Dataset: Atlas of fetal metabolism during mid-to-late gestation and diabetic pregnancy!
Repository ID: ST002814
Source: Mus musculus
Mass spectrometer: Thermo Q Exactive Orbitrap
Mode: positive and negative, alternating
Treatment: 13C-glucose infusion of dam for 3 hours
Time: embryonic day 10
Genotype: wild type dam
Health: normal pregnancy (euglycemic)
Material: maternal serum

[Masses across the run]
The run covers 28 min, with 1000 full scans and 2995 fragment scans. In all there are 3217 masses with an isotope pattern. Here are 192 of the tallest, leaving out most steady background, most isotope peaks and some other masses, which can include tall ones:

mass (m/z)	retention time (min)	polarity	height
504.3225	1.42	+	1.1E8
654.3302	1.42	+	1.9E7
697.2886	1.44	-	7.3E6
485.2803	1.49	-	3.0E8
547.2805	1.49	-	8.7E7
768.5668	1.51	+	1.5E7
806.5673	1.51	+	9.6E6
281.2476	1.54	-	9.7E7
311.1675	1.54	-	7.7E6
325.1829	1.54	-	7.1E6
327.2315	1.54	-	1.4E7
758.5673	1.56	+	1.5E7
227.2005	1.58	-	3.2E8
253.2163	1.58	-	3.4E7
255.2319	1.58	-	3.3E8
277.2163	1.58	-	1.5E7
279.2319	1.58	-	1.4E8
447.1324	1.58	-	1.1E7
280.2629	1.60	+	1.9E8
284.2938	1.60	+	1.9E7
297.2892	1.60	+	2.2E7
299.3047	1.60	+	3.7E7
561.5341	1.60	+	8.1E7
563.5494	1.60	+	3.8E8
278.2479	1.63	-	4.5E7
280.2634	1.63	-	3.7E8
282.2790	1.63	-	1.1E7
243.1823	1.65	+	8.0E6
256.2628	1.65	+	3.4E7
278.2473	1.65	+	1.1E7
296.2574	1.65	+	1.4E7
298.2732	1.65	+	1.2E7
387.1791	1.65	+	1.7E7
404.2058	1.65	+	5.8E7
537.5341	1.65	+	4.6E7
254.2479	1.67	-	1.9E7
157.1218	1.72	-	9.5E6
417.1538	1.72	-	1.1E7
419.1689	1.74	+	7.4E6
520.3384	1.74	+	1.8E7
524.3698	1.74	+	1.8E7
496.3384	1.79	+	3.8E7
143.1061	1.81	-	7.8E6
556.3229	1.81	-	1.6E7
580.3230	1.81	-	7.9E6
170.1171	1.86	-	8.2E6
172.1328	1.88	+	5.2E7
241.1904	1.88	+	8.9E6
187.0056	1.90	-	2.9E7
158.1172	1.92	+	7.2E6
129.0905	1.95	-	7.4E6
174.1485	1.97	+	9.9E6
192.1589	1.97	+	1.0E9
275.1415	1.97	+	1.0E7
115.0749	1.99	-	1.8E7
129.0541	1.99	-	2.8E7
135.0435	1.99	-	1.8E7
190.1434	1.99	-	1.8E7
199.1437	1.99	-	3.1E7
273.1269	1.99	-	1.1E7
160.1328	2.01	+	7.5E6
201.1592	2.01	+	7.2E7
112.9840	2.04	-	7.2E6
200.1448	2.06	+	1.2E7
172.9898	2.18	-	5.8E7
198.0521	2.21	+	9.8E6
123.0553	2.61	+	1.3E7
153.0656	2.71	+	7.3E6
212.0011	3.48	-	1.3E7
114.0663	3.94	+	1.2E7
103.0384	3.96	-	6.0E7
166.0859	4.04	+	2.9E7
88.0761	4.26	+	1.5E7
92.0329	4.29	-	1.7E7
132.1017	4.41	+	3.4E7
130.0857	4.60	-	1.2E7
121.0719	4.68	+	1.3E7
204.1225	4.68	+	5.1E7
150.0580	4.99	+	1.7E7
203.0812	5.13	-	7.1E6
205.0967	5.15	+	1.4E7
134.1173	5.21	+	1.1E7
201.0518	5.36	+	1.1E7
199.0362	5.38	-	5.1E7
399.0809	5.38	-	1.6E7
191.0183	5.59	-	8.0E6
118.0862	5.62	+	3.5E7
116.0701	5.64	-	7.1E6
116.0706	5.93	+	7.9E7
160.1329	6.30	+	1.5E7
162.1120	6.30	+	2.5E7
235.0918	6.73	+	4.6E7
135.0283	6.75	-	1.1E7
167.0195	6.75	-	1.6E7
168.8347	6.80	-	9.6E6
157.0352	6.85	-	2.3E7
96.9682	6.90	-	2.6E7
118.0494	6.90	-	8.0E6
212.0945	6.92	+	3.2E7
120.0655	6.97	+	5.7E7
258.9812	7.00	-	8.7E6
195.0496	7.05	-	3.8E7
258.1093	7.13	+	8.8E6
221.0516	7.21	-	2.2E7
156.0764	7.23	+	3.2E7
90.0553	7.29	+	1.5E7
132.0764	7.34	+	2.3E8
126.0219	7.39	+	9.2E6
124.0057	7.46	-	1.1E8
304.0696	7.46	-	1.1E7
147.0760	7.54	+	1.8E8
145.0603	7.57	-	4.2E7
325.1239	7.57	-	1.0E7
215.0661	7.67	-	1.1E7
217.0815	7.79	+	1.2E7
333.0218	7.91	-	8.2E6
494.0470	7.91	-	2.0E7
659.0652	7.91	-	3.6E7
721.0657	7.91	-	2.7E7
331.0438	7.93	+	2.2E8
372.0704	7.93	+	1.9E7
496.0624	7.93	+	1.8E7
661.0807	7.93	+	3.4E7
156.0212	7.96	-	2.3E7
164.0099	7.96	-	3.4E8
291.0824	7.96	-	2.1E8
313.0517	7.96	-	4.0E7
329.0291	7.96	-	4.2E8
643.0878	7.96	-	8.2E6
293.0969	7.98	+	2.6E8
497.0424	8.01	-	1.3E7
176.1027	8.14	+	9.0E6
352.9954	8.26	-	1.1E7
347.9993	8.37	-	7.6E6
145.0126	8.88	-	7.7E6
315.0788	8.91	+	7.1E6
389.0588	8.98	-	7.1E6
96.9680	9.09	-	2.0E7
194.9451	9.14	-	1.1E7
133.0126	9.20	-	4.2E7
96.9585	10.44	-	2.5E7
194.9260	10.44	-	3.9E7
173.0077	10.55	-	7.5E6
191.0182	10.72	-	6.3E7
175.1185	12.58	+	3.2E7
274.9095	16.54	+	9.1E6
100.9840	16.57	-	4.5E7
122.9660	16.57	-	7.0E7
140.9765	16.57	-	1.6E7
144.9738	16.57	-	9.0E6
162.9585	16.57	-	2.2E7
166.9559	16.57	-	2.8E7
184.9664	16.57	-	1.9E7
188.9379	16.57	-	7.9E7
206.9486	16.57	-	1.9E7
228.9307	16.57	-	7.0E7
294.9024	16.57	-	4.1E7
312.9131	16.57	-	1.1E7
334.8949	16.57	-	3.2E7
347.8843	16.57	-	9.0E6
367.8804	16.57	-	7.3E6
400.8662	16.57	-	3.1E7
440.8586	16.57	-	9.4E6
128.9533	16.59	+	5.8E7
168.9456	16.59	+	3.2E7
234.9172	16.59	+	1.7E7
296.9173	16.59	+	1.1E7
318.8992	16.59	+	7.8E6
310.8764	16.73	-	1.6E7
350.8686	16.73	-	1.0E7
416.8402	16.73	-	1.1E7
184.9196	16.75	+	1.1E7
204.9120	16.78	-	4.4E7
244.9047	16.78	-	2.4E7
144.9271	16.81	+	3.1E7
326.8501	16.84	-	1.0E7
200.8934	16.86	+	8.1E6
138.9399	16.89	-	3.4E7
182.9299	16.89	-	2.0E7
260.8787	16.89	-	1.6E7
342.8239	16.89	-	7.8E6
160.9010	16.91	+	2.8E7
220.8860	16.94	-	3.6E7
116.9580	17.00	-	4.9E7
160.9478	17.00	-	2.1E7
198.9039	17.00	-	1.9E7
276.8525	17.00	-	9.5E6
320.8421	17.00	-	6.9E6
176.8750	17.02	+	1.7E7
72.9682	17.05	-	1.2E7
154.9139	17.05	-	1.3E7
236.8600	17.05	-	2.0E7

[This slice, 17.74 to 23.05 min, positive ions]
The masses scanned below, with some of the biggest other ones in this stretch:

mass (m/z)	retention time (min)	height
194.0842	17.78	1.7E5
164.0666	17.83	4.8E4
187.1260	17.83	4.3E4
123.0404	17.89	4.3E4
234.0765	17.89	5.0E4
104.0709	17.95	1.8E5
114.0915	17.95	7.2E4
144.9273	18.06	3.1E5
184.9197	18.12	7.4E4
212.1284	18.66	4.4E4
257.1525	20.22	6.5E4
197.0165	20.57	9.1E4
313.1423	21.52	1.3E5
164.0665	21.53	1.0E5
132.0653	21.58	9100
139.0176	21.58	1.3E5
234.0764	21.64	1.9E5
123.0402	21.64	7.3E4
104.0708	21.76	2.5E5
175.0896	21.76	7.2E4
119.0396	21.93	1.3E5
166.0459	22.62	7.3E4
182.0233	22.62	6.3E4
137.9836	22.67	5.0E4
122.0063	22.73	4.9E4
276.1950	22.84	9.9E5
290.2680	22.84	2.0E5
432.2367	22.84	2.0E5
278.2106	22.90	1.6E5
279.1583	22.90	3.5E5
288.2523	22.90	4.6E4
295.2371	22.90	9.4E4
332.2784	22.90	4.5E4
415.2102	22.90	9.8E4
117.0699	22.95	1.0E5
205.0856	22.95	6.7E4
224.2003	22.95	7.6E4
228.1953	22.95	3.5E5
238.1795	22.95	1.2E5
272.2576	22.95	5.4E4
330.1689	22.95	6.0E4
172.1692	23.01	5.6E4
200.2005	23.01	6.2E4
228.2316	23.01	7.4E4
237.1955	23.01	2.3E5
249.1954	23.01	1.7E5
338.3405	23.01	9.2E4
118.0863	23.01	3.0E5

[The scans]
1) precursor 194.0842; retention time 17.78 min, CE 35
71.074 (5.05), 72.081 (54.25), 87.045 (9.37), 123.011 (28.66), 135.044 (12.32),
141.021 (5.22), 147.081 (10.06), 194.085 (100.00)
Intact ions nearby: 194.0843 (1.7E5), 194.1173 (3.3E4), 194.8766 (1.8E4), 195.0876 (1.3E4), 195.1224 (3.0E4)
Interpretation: Best ion formula, uncertain: C7H16NO3S+.
Assigned peaks: 72.081: C4H10N+ | 87.045: C4H7O2+ | 123.011: C3H7O3S+ | 194.085: C7H16NO3S+ precursor

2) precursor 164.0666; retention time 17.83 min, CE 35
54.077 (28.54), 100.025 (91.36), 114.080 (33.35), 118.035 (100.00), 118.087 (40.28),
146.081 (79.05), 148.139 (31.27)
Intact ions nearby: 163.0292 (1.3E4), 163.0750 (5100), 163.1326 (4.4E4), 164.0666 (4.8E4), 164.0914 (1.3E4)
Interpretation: Likely magnesium adduct ion: MgC6H10N3O+.

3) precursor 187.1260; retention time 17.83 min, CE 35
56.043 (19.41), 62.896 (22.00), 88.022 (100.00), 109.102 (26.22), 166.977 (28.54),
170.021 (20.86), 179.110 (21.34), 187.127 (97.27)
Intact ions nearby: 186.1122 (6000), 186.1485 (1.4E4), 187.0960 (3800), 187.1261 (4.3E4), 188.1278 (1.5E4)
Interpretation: Small ions: 109.102 C8H13+. No confident formula. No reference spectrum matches.

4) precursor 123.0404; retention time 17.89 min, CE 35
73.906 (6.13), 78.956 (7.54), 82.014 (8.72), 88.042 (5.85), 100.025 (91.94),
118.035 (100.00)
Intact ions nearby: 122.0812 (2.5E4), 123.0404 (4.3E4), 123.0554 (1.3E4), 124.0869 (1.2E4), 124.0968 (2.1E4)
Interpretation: Likely magnesium adduct ion: MgC4H7N2O+.

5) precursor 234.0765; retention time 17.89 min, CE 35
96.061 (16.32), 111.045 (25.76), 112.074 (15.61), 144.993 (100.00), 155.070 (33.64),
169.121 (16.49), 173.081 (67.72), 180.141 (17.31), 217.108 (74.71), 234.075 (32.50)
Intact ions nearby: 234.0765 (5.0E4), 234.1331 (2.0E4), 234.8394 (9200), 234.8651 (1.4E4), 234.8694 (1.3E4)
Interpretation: Ion formula C7H17NNaO4S+; adduct and structure open. A better scan would help confirm this.

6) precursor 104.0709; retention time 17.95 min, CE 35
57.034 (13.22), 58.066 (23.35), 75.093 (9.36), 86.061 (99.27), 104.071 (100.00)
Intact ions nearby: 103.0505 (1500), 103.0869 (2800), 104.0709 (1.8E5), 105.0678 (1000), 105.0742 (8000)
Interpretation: [M+H]+ of C4H9NO2; best candidate, uncertain: 3-aminoisobutanoic acid, CC(CN)C(=O)O.
Assigned peaks: 57.034: C3H5O+ | 58.066: C3H8N+ | 86.061: C4H8NO+ | 104.071: C4H10NO2+ precursor
Structure candidates for C4H9NO2 [M+H]+, most likely first: 3-aminoisobutanoic acid, CC(CN)C(=O)O: 0.62 | none of these: 0.38

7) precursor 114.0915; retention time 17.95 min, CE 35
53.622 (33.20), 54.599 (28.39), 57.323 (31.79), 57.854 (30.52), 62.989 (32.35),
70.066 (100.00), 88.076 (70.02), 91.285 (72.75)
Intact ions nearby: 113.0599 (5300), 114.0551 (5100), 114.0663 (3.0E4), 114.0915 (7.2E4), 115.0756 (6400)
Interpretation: Ion formula C6H12NO+; adduct and structure open. A better scan would help confirm this. Some main peaks are unassigned, so the spectrum may be mixed.

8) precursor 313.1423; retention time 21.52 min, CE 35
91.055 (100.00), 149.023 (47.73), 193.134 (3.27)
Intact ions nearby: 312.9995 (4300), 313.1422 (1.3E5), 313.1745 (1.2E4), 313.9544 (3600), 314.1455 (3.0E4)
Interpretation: Likely Benzyl butyl phthalate, CCCCOC(=O)c1ccccc1C(=O)OCc1ccccc1 or a close isomer (C19H20O4, [M+H]+). Likely class: Benzene and substituted derivatives.
Assigned peaks: 91.055: C7H7+ | 149.023: C8H5O3+

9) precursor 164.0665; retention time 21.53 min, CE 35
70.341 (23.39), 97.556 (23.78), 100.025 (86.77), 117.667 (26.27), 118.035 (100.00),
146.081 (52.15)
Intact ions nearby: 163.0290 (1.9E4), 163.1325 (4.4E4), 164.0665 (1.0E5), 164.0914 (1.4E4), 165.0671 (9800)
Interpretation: Likely magnesium adduct ion: MgC6H10N3O+.

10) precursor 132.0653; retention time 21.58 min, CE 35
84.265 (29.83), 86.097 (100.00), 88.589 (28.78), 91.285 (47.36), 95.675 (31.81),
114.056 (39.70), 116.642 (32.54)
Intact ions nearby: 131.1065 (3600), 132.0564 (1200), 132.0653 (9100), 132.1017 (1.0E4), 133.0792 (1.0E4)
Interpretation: Ion C5H10NO3+, likely [M+H]+ of C5H9NO3; structure open. Some main peaks are unassigned, so the spectrum may be mixed. The spectrum may be mixed.

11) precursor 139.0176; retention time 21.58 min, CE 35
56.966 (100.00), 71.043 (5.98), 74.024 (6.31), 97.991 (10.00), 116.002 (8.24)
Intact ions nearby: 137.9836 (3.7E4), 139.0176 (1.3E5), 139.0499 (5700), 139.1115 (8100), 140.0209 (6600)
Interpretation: Likely calcium adduct ion: CaC4H7N2O+. A better scan would help confirm this.

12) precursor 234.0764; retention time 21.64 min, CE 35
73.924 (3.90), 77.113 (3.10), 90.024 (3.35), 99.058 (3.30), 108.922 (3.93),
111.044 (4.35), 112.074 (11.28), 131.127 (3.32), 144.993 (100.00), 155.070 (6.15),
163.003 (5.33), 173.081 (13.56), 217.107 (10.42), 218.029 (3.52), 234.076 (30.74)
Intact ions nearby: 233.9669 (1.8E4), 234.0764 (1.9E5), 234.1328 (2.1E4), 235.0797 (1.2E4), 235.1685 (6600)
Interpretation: [M+Na]+ of C7H17NO4S; best candidate, uncertain: C[N+](C)(CCO)CCCS(=O)(=O)[O-]. Likely class: Organic sulfonic acids and derivatives.
Assigned peaks: 111.044: C6H7O2+ | 112.074: C4H11NNaO+ | 144.993: C3H6NaO3S+ | 163.003: C3H8NaO4S+ | 234.076: C7H17NNaO4S+ precursor
Structure candidates for C7H17NO4S [M+Na]+, most likely first: C[N+](C)(CCO)CCCS(=O)(=O)[O-]: 0.58 | none of these: 0.42

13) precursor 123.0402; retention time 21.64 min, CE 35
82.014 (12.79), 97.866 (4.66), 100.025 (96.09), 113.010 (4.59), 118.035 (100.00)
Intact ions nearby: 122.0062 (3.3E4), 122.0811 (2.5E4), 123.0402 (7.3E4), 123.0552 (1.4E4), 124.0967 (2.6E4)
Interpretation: Likely magnesium adduct ion: MgC4H7N2O+.

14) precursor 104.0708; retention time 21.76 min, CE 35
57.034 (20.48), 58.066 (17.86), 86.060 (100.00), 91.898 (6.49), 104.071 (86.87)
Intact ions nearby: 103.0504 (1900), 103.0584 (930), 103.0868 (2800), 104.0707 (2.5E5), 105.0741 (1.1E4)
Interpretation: [M+H]+ of C4H9NO2; best candidate, uncertain: 3-aminoisobutanoic acid, CC(CN)C(=O)O.
Assigned peaks: 57.034: C3H5O+ | 58.066: C3H8N+ | 86.060: C4H8NO+ | 104.071: C4H10NO2+ precursor
Structure candidates for C4H9NO2 [M+H]+, most likely first: 3-aminoisobutanoic acid, CC(CN)C(=O)O: 0.62 | none of these: 0.38

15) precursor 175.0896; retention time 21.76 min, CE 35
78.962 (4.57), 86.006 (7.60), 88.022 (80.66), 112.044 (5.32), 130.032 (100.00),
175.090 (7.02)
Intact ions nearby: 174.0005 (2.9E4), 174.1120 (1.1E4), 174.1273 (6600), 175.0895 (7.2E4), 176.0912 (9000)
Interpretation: [M+H]+ of C7H14N2OS; best candidate, uncertain: N,N-dimethylmorpholine-4-carbothioamide, CN(C)C(=S)N1CCOCC1.
Assigned peaks: 86.006: C3H4NS+ | 88.022: C3H6NS+ | 130.032: C5H8NOS+ | 175.090: C7H15N2OS+ precursor
Structure candidates for C7H14N2OS [M+H]+, most likely first: N,N-dimethylmorpholine-4-carbothioamide, CN(C)C(=S)N1CCOCC1: 0.59 | none of these: 0.41

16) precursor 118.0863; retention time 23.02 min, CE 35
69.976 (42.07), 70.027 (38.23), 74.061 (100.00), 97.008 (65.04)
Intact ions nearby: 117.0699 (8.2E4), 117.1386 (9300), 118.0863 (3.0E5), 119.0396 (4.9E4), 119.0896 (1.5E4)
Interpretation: Ion formula C5H12NO2+; adduct and structure open.

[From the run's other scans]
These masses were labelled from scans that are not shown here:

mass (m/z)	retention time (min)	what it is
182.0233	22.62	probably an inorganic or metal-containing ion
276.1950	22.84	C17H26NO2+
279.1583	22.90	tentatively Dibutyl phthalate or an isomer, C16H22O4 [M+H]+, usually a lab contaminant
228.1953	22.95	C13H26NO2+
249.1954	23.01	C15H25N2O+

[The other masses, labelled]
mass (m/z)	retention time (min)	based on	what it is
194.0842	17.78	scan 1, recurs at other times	tentatively C7H16NO3S+ (perhaps background, or a peak's tail)
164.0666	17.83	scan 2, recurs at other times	probably a magnesium adduct ion (perhaps background, or a peak's tail)
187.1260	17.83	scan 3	unknown
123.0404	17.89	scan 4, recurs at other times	probably a magnesium adduct ion (perhaps background, or a peak's tail)
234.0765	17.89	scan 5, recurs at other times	probably C7H17NNaO4S+ (perhaps background, or a peak's tail)
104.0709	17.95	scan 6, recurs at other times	tentatively 3-aminoisobutanoic acid, C4H9NO2 [M+H]+ (perhaps background, or a peak's tail)
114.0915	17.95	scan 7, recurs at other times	probably C6H12NO+ (the spectrum may be mixed) (perhaps background, or a peak's tail)
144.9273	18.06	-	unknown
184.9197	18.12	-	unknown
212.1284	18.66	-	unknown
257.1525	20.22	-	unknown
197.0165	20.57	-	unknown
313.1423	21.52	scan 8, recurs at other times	likely Benzyl butyl phthalate or an isomer, C19H20O4 [M+H]+, usually a lab contaminant (perhaps background, or a peak's tail)
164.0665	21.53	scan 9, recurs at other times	probably a magnesium adduct ion (perhaps background, or a peak's tail)
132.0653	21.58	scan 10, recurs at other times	probably C5H9NO3 [M+H]+ (the spectrum may be mixed) (perhaps background, or a peak's tail)
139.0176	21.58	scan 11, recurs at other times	probably a calcium adduct ion (perhaps background, or a peak's tail)
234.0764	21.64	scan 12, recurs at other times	tentatively C[N+](C)(CCO)CCCS(=O)(=O)[O-], C7H17NO4S [M+Na]+, usually a lab contaminant (perhaps background, or a peak's tail)
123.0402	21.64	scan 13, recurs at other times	probably a magnesium adduct ion (perhaps background, or a peak's tail)
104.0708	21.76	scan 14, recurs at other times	tentatively 3-aminoisobutanoic acid, C4H9NO2 [M+H]+ (perhaps background, or a peak's tail)
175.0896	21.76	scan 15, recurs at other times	tentatively N,N-dimethylmorpholine-4-carbothioamide, C7H14N2OS [M+H]+ (perhaps background, or a peak's tail)
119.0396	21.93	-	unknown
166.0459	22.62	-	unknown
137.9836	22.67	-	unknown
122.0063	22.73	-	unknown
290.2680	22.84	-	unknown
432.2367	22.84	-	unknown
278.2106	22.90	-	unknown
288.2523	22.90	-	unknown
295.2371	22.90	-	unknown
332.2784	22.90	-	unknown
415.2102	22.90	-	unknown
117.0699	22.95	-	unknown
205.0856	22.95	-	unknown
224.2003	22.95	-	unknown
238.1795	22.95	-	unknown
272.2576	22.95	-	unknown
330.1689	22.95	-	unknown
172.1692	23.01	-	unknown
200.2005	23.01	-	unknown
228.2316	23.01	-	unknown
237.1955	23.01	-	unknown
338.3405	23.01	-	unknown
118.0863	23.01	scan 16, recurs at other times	probably C5H12NO2+ (perhaps background, or a peak's tail)